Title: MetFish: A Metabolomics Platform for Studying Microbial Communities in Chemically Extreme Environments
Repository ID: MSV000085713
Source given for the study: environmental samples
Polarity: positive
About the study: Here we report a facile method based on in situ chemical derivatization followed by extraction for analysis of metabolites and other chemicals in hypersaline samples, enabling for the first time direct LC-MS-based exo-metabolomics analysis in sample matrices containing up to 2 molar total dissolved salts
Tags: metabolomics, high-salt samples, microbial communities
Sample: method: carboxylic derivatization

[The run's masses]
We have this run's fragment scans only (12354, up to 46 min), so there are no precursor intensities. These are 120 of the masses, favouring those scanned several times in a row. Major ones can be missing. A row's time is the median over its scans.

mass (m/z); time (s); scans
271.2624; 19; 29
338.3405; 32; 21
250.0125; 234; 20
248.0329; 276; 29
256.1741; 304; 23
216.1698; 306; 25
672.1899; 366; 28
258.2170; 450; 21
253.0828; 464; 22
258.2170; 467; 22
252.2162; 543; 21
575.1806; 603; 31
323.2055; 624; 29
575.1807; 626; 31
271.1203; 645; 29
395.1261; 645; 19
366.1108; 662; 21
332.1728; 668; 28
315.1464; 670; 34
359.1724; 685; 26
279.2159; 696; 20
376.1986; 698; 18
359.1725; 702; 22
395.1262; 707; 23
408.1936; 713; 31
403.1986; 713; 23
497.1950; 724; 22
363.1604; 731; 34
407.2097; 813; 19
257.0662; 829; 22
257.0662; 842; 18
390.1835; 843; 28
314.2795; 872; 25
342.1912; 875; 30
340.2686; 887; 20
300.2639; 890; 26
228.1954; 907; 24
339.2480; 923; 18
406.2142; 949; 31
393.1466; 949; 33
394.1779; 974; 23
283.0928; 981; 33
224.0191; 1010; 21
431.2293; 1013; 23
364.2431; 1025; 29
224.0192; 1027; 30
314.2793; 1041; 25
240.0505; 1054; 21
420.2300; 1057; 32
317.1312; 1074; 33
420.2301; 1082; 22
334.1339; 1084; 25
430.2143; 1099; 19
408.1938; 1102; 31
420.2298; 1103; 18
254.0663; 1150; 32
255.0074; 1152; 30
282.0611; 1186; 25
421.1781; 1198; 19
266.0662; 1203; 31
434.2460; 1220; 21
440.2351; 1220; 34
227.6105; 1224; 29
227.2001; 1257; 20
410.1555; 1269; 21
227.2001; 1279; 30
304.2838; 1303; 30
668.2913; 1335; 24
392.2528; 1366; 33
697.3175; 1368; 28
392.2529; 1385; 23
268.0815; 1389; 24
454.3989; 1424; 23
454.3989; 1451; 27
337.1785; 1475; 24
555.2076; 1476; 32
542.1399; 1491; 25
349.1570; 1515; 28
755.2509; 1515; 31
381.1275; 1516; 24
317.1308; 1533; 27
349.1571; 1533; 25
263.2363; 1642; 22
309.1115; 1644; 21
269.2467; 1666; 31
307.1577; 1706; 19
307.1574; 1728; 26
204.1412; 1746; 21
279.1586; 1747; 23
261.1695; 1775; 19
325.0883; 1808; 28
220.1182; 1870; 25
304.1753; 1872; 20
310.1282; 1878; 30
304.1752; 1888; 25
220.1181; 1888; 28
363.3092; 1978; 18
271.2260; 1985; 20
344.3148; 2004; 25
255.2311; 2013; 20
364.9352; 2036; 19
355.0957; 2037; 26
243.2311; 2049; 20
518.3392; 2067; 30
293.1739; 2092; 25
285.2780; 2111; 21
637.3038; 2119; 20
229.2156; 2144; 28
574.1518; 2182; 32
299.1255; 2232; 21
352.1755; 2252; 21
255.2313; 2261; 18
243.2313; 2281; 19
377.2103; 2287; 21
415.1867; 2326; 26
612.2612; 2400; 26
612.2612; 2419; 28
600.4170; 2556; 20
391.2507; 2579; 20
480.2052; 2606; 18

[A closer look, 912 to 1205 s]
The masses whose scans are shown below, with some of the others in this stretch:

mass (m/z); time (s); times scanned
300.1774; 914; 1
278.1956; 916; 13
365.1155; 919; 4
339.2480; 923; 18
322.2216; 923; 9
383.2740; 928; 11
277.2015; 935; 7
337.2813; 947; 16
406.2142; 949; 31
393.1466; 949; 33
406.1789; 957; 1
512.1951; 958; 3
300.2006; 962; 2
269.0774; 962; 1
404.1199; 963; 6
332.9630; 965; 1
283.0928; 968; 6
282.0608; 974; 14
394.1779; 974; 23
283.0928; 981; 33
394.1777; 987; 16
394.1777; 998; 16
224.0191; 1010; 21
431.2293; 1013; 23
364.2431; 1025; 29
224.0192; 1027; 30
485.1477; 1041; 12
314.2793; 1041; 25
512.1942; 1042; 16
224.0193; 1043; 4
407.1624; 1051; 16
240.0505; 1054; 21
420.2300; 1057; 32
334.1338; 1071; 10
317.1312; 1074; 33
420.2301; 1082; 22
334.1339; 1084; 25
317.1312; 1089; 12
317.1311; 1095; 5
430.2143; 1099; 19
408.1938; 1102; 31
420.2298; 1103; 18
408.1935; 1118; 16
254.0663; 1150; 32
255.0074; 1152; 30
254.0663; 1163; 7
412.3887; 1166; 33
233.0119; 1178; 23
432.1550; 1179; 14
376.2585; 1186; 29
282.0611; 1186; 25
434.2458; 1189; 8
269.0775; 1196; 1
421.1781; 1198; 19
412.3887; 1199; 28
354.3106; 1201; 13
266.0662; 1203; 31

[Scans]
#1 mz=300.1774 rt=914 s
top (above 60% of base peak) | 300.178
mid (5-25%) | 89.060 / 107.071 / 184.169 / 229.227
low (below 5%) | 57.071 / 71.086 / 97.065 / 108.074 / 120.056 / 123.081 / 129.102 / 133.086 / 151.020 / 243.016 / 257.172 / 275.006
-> C13H27NNaO5+; most likely C13H27NO5 as [M+Na]+. No structure assigned. Confidence 0.87. Class: Carboxylic acids and derivatives. This ion alone may not settle the call.
Fragment ions:
  m/z 300.178 precursor
  m/z 257.172 C12H26NaO4+ (HNCO lost)
  m/z 184.169 C11H22NO+
  m/z 133.086 C6H13O3+
  m/z 123.081 C8H11O+
  m/z 107.071 C4H11O3+
  m/z 97.065 C6H9O+
  m/z 89.060 C4H9O2+
  m/z 71.086 C5H11+
  m/z 57.071 C4H9+

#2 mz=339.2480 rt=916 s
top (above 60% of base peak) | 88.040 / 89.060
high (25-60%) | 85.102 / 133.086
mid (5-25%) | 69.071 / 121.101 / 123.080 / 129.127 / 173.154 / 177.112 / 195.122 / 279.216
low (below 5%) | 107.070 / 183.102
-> C15H35N2O6+; most likely C15H31NO6 as [M+NH4]+. No structure assigned. Confidence 0.88.
Ranked candidates for C15H31NO6 [M+NH4]+:
  CCCCCCOCCOCCOCCOCCOC(N)=O (in silico) (0.21)
  none of these (0.79)
Fragment ions:
  m/z 279.216 C14H31O5+ (CH4N2O lost)
  m/z 195.122 C8H19O5+
  m/z 183.102 C10H15O3+
  m/z 177.112 C8H17O4+
  m/z 173.154 C10H21O2+
  m/z 133.086 C6H13O3+
  m/z 129.127 C8H17O+
  m/z 123.080 C8H11O+
  m/z 121.101 C9H13+
  m/z 107.070 C4H11O3+
  m/z 89.060 C4H9O2+
  m/z 88.040 C3H6NO2+
  m/z 85.102 C6H13+
  m/z 69.071 C5H9+

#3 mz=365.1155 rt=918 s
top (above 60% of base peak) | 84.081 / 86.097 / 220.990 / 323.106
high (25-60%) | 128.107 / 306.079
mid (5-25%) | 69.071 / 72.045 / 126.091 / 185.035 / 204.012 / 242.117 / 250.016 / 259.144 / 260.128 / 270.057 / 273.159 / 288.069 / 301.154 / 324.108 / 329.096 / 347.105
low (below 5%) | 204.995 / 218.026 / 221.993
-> Ion formula probably C17H21N2O5S+. Confidence 0.63.
Fragment ions:
  m/z 329.096 C17H17N2O3S+ (2 H2O lost)
  m/z 323.106 C15H19N2O4S+ (C2H2O lost)
  m/z 306.079 C15H16NO4S+ (C2H5NO lost)
  m/z 301.154 C17H21N2O3+ (O2S lost)
  m/z 260.128 C15H18NO3+
  m/z 259.144 C15H19N2O2+
  m/z 242.117 C15H16NO2+
  m/z 204.012 C10H6NO2S+
  m/z 128.107 C7H14NO+
  m/z 126.091 C7H12NO+
  m/z 86.097 C5H12N+
  m/z 84.081 C5H10N+
  m/z 72.045 C3H6NO+
  m/z 69.071 C5H9+

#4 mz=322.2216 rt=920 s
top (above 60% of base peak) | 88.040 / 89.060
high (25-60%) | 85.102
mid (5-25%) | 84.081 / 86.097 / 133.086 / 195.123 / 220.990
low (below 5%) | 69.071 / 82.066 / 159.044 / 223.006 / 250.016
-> Elutes with scan 2, and the two masses fit one molecule, C15H31NO6, as [M+NH4]+ there and [M+H]+ here. So this ion is probably C15H32NO6+.
Ranked candidates for C15H31NO6 [M+H]+:
  CCCCCCOCCOCCOCCOCCOC(N)=O (in silico) (0.20)
  none of these (0.80)
Fragment ions:
  m/z 195.123 C8H19O5+
  m/z 133.086 C6H13O3+
  m/z 89.060 C4H9O2+
  m/z 88.040 C3H6NO2+
  m/z 86.097 C5H12N+
  m/z 85.102 C6H13+
  m/z 84.081 C5H10N+
  m/z 82.066 C5H8N+
  m/z 69.071 C5H9+

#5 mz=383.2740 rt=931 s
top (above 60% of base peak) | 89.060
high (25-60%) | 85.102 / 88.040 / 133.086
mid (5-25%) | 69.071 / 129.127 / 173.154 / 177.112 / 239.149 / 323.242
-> C17H39N2O7+; most likely C17H35NO7 as [M+NH4]+. No structure assigned. Confidence 0.76.
Ranked candidates for C17H35NO7 [M+NH4]+:
  CCCCCCOCCOCCOCCOCCOCCOC(N)=O (in silico) (0.20)
  none of these (0.80)
Fragment ions:
  m/z 239.149 C10H23O6+
  m/z 177.112 C8H17O4+
  m/z 173.154 C10H21O2+
  m/z 133.086 C6H13O3+
  m/z 129.127 C8H17O+
  m/z 89.060 C4H9O2+
  m/z 88.040 C3H6NO2+
  m/z 85.102 C6H13+
  m/z 69.071 C5H9+

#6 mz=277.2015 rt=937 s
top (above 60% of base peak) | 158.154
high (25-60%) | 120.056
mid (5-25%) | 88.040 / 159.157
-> By mass alone: 120.056 C6H6N3+. Tentative formulas, best first: C15H25N4O+ 0.33. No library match.

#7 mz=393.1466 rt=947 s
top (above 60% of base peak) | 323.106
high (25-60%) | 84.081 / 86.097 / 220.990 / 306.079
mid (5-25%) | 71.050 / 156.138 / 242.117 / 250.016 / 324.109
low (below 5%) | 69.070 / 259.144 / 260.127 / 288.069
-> C19H25N2O5S+; most likely C19H24N2O5S as [M+H]+. No structure assigned.

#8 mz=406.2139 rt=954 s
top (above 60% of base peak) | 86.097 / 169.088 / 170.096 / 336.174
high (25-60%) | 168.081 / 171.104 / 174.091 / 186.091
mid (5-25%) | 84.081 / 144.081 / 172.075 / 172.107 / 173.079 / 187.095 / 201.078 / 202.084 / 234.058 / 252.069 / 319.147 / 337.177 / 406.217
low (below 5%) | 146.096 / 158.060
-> Tentatively CCCC(=O)NCCCCCNS(=O)(=O)c1cccc2c(N(C)C)cccc12 or a related isomer (C21H31N3O3S, [M+H]+). Confidence 0.52. Class: Naphthalenes.
Ranked candidates for C21H31N3O3S [M+H]+:
  CCCC(=O)NCCCCCNS(=O)(=O)c1cccc2c(N(C)C)cccc12 (0.34)
  none of these (0.66)
Fragment ions:
  m/z 406.217 precursor
  m/z 252.069 C12H14NO3S+
  m/z 201.078 C12H11NO2+•
  m/z 186.091 C12H12NO+
  m/z 174.091 C11H12NO+
  m/z 172.075 C11H10NO+
  m/z 171.104 C12H13N+•
  m/z 170.096 C12H12N+
  m/z 169.088 C12H11N+•
  m/z 158.060 C10H8NO+
  m/z 146.096 C10H12N+
  m/z 144.081 C10H10N+
  m/z 86.097 C5H12N+
  m/z 84.081 C5H10N+

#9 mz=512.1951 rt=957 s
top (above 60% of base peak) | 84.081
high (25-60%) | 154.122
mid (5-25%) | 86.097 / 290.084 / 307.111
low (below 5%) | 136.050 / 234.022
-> By mass alone: 86.097 C5H12N+, 84.081 C5H10N+. Possible markers: 84.081 (lysine or pipecolate immonium). No formula scored well. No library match.

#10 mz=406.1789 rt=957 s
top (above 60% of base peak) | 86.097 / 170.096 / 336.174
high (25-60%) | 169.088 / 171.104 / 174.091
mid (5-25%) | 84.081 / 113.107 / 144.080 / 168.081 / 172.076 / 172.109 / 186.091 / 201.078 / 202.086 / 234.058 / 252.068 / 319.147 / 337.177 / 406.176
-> C20H28N3O4S+; most likely C20H27N3O4S as [M+H]+. No structure assigned. Confidence 0.79.
Ranked candidates for C20H27N3O4S [M+H]+:
  CC(=O)C(=O)NCCCCCNS(=O)(=O)c1cccc2c(N(C)C)cccc12 (in silico) (0.13)
  none of these (0.87)
Fragment ions:
  m/z 406.176 precursor
  m/z 319.147 C17H23N2O2S+ (C3H5NO2 lost)
  m/z 234.058 C12H12NO2S+
  m/z 186.091 C12H12NO+
  m/z 174.091 C11H12NO+
  m/z 172.076 C11H10NO+
  m/z 171.104 C12H13N+•
  m/z 170.096 C12H12N+
  m/z 169.088 C12H11N+•
  m/z 144.080 C10H10N+
  m/z 113.107 C6H13N2+
  m/z 86.097 C5H12N+
  m/z 84.081 C5H10N+

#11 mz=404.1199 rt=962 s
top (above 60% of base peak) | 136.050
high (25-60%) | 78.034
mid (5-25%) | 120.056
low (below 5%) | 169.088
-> By mass alone: 136.050 C6H6N3O+, 120.056 C6H6N3+, 78.034 C5H4N+. No formula scored well. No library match.

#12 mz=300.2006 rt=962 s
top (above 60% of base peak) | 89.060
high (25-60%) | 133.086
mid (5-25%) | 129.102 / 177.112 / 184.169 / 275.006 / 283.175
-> [M+NH4]+ of C12H26O7, probably Hexaethylene glycol, OCCOCCOCCOCCOCCOCCO. Confidence 0.88. Class: Organooxygen compounds.
Ranked candidates for C12H26O7 [M+NH4]+:
  Hexaethylene glycol, OCCOCCOCCOCCOCCOCCO (0.88)
  none of these (0.12)
Fragment ions:
  m/z 184.169 C11H22NO+
  m/z 133.086 C6H13O3+
  m/z 89.060 C4H9O2+

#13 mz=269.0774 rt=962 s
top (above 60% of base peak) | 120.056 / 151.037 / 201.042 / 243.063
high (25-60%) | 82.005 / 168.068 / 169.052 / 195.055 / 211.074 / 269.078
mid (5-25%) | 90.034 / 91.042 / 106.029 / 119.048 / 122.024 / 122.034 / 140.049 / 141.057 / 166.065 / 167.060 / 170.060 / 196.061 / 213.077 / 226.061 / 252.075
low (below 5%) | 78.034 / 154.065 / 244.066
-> Ion formula probably C12H9N6O2+. Confidence 0.57.
Ranked candidates for C12H8N6O2 [M+H]+:
  5-(benzotriazol-1-yloxy)-2H-benzotriazol-4-ol, Oc1c(On2nnc3ccccc32)ccc2n[nH]nc12 (0.20)
  O=[N+]([O-])c1ccccc1N=Nn1nnc2ccccc21 (in silico) (0.07)
  none of these (0.73)
Fragment ions:
  m/z 269.078 precursor
  m/z 243.063 C10H7N6O2+ (C2H2 lost)
  m/z 211.074 C10H7N6+ (C2H2O2 lost)
  m/z 201.042 C9H5N4O2+ (C3H4N2 lost)
  m/z 196.061 C10H6N5+ (C2H3NO2 lost)
  m/z 169.052 C9H5N4+
  m/z 122.024 C6H4NO2+
  m/z 120.056 C6H6N3+
  m/z 119.048 C6H5N3+•
  m/z 106.029 C6H4NO+
  m/z 91.042 C6H5N+•
  m/z 90.034 C6H4N+
  m/z 82.005 C4H2O2+•
  m/z 78.034 C5H4N+

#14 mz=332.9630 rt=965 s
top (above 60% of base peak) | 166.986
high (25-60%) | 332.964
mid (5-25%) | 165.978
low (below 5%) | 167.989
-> Possibly a dimer of the ion at 166.986. Tentative formulas, best first: C10H6FN2O6S2+ 0.57. Top candidate: [M+H]+ of C10H5FN2O6S2. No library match.

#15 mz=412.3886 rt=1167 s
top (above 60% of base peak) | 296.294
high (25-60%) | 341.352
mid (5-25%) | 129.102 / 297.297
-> Ion formula probably C24H50N3O2+.

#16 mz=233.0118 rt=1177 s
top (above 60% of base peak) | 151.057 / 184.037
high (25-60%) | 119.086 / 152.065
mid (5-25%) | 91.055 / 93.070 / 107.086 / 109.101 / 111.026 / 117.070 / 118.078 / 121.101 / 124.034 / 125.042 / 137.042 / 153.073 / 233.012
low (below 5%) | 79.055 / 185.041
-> By mass alone: 93.070 C7H9+, 91.055 C7H7+. No formula scored well. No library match.

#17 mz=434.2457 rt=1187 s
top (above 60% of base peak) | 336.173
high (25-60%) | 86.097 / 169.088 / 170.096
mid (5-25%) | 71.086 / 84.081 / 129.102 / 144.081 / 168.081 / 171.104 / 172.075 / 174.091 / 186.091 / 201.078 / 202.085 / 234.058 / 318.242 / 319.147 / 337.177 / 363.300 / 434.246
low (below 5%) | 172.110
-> C23H36N3O3S+; most likely C23H35N3O3S as [M+H]+. No structure assigned. Confidence 0.94. Class: Naphthalenes.
Ranked candidates for C23H35N3O3S [M+H]+:
  CC(C)C(C)C(=O)NCCCCCNS(=O)(=O)c1cccc2c(N(C)C)cccc12 (in silico) (0.21)
  none of these (0.79)
Fragment ions:
  m/z 434.246 precursor
  m/z 319.147 C17H23N2O2S+
  m/z 201.078 C12H11NO2+•
  m/z 186.091 C12H12NO+
  m/z 174.091 C11H12NO+
  m/z 172.075 C11H10NO+
  m/z 171.104 C12H13N+•
  m/z 170.096 C12H12N+
  m/z 169.088 C12H11N+•
  m/z 144.081 C10H10N+
  m/z 129.102 C6H13N2O+
  m/z 86.097 C5H12N+
  m/z 84.081 C5H10N+
  m/z 71.086 C5H11+

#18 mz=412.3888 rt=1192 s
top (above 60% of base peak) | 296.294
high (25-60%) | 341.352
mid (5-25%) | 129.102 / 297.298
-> Ion formula probably C24H50N3O2+.

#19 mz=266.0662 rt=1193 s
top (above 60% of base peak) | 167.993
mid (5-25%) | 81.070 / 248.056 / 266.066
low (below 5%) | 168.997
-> Tentatively 2-(1,3-benzothiazol-2-ylsulfanyl)cyclohexan-1-ol, OC1CCCCC1Sc1nc2ccccc2s1 or a related isomer (C13H15NOS2, [M+H]+). Confidence 0.52.
Ranked candidates for C13H15NOS2 [M+H]+:
  2-(1,3-benzothiazol-2-ylsulfanyl)cyclohexan-1-ol, OC1CCCCC1Sc1nc2ccccc2s1 (0.40)
  none of these (0.60)
Fragment ions:
  m/z 266.066 precursor
  m/z 248.056 C13H14NS2+ (H2O lost)
  m/z 167.993 C7H6NS2+ (C6H10O lost)
  m/z 81.070 C6H9+

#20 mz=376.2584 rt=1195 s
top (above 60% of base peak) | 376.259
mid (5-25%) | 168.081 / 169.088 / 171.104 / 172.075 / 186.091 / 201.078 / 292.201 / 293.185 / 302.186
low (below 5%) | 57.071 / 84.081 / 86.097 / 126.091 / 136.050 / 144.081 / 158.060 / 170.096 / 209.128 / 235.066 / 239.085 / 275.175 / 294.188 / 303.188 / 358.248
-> Ion formula probably C21H34N3O3+. Confidence 0.55.
Ranked candidates for C21H33N3O3 [M+H]+:
  CC(C)(C)C(=O)Nc1cc(NC(=O)C(C)(C)C)cc(NC(=O)C(C)(C)C)c1 (0.22)
  none of these (0.78)
Fragment ions:
  m/z 376.259 precursor
  m/z 209.128 C11H17N2O2+
  m/z 201.078 C12H11NO2+•
  m/z 186.091 C12H12NO+
  m/z 172.075 C11H10NO+
  m/z 171.104 C12H13N+•
  m/z 170.096 C12H12N+
  m/z 169.088 C12H11N+•
  m/z 168.081 C12H10N+
  m/z 158.060 C10H8NO+
  m/z 144.081 C10H10N+
  m/z 136.050 C6H6N3O+
  m/z 126.091 C7H12NO+
  m/z 86.097 C5H12N+
  m/z 84.081 C5H10N+
  m/z 57.071 C4H9+

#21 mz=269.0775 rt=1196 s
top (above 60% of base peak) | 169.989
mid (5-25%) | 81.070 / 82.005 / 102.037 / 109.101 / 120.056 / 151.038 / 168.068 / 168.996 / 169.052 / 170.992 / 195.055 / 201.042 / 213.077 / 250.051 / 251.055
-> By mass alone: 120.056 C6H6N3+, 109.101 C8H13+, 81.070 C6H9+. No formula scored well. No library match.

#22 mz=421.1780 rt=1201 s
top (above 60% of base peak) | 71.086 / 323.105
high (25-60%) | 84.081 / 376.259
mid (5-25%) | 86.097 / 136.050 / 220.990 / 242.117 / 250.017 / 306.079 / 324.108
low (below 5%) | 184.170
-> C21H29N2O5S+; most likely C21H28N2O5S as [M+H]+. No structure assigned. Confidence 0.81.
Fragment ions:
  m/z 250.017 C11H8NO4S+
  m/z 184.170 C11H22NO+
  m/z 86.097 C5H12N+
  m/z 84.081 C5H10N+
  m/z 71.086 C5H11+

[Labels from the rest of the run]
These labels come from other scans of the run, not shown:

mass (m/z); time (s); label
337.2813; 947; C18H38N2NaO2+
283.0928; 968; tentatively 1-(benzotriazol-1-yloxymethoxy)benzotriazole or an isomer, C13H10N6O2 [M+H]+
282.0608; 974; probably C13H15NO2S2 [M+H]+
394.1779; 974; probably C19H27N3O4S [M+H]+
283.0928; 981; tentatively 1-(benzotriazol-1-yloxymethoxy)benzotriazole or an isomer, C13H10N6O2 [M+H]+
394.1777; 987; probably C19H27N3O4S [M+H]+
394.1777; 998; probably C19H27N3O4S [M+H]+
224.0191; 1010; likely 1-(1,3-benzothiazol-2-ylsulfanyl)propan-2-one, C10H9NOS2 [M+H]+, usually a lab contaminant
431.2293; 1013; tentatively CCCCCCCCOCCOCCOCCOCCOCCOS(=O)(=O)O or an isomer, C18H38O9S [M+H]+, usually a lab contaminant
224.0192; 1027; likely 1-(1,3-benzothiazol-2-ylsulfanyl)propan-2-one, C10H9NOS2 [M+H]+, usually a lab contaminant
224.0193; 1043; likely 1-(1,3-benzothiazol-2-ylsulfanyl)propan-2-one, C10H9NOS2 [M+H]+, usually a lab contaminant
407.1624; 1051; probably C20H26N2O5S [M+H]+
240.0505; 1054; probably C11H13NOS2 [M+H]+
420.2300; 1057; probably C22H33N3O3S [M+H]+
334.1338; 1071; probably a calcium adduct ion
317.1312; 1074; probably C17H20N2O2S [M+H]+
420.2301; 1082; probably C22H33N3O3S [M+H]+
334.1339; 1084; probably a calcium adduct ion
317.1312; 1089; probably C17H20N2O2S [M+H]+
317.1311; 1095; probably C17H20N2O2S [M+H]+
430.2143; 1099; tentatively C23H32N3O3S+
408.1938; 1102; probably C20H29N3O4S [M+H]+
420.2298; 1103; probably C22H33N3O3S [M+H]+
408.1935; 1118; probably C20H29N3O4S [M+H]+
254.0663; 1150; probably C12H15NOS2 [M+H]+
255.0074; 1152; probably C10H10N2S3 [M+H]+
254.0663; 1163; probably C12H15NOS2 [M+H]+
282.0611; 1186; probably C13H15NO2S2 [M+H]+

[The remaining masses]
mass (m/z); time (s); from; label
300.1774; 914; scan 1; probably C13H27NO5 [M+Na]+
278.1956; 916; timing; probably [M+H]+ of the molecule that gives 300.1774 (C13H27NO5)
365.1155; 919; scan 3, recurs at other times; tentatively C17H21N2O5S+ (perhaps background, or a peak's tail)
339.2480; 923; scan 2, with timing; probably [M+NH4]+ of the molecule that gives 322.2216 (C15H31NO6)
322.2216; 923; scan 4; probably C15H31NO6 [M+H]+
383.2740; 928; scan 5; probably C17H35NO7 [M+NH4]+
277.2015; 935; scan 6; unassigned
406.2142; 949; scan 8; tentatively CCCC(=O)NCCCCCNS(=O)(=O)c1cccc2c(N(C)C)cccc12 or an isomer, C21H31N3O3S [M+H]+
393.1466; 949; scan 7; probably C19H24N2O5S [M+H]+
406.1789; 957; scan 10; probably C20H27N3O4S [M+H]+
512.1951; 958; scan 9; unassigned
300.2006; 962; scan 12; likely Hexaethylene glycol, C12H26O7 [M+NH4]+, usually a lab contaminant
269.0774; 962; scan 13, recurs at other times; tentatively C12H9N6O2+ (perhaps background, or a peak's tail)
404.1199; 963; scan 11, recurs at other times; unassigned (perhaps background, or a peak's tail)
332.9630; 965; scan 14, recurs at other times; unassigned (perhaps background, or a peak's tail)
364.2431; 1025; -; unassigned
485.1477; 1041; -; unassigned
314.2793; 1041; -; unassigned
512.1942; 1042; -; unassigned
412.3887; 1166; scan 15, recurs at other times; tentatively C24H50N3O2+ (perhaps background, or a peak's tail)
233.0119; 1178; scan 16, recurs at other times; unassigned (perhaps background, or a peak's tail)
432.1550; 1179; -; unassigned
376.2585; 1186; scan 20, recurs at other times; tentatively C21H34N3O3+ (perhaps background, or a peak's tail)
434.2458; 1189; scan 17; probably C23H35N3O3S [M+H]+
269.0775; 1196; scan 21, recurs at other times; unassigned (perhaps background, or a peak's tail)
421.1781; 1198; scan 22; probably C21H28N2O5S [M+H]+
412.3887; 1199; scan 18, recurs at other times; tentatively C24H50N3O2+ (perhaps background, or a peak's tail)
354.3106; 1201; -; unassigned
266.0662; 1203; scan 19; tentatively 2-(1,3-benzothiazol-2-ylsulfanyl)cyclohexan-1-ol or an isomer, C13H15NOS2 [M+H]+, usually a lab contaminant

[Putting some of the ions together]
- At 914 s, 2 masses probably come from one molecule, C13H27NO5: 300.1774 [M+Na]+ and 278.1956 [M+H]+.
- At 923 s, 2 masses probably come from one molecule, C15H31NO6: 322.2216 [M+H]+ and 339.2480 [M+NH4]+.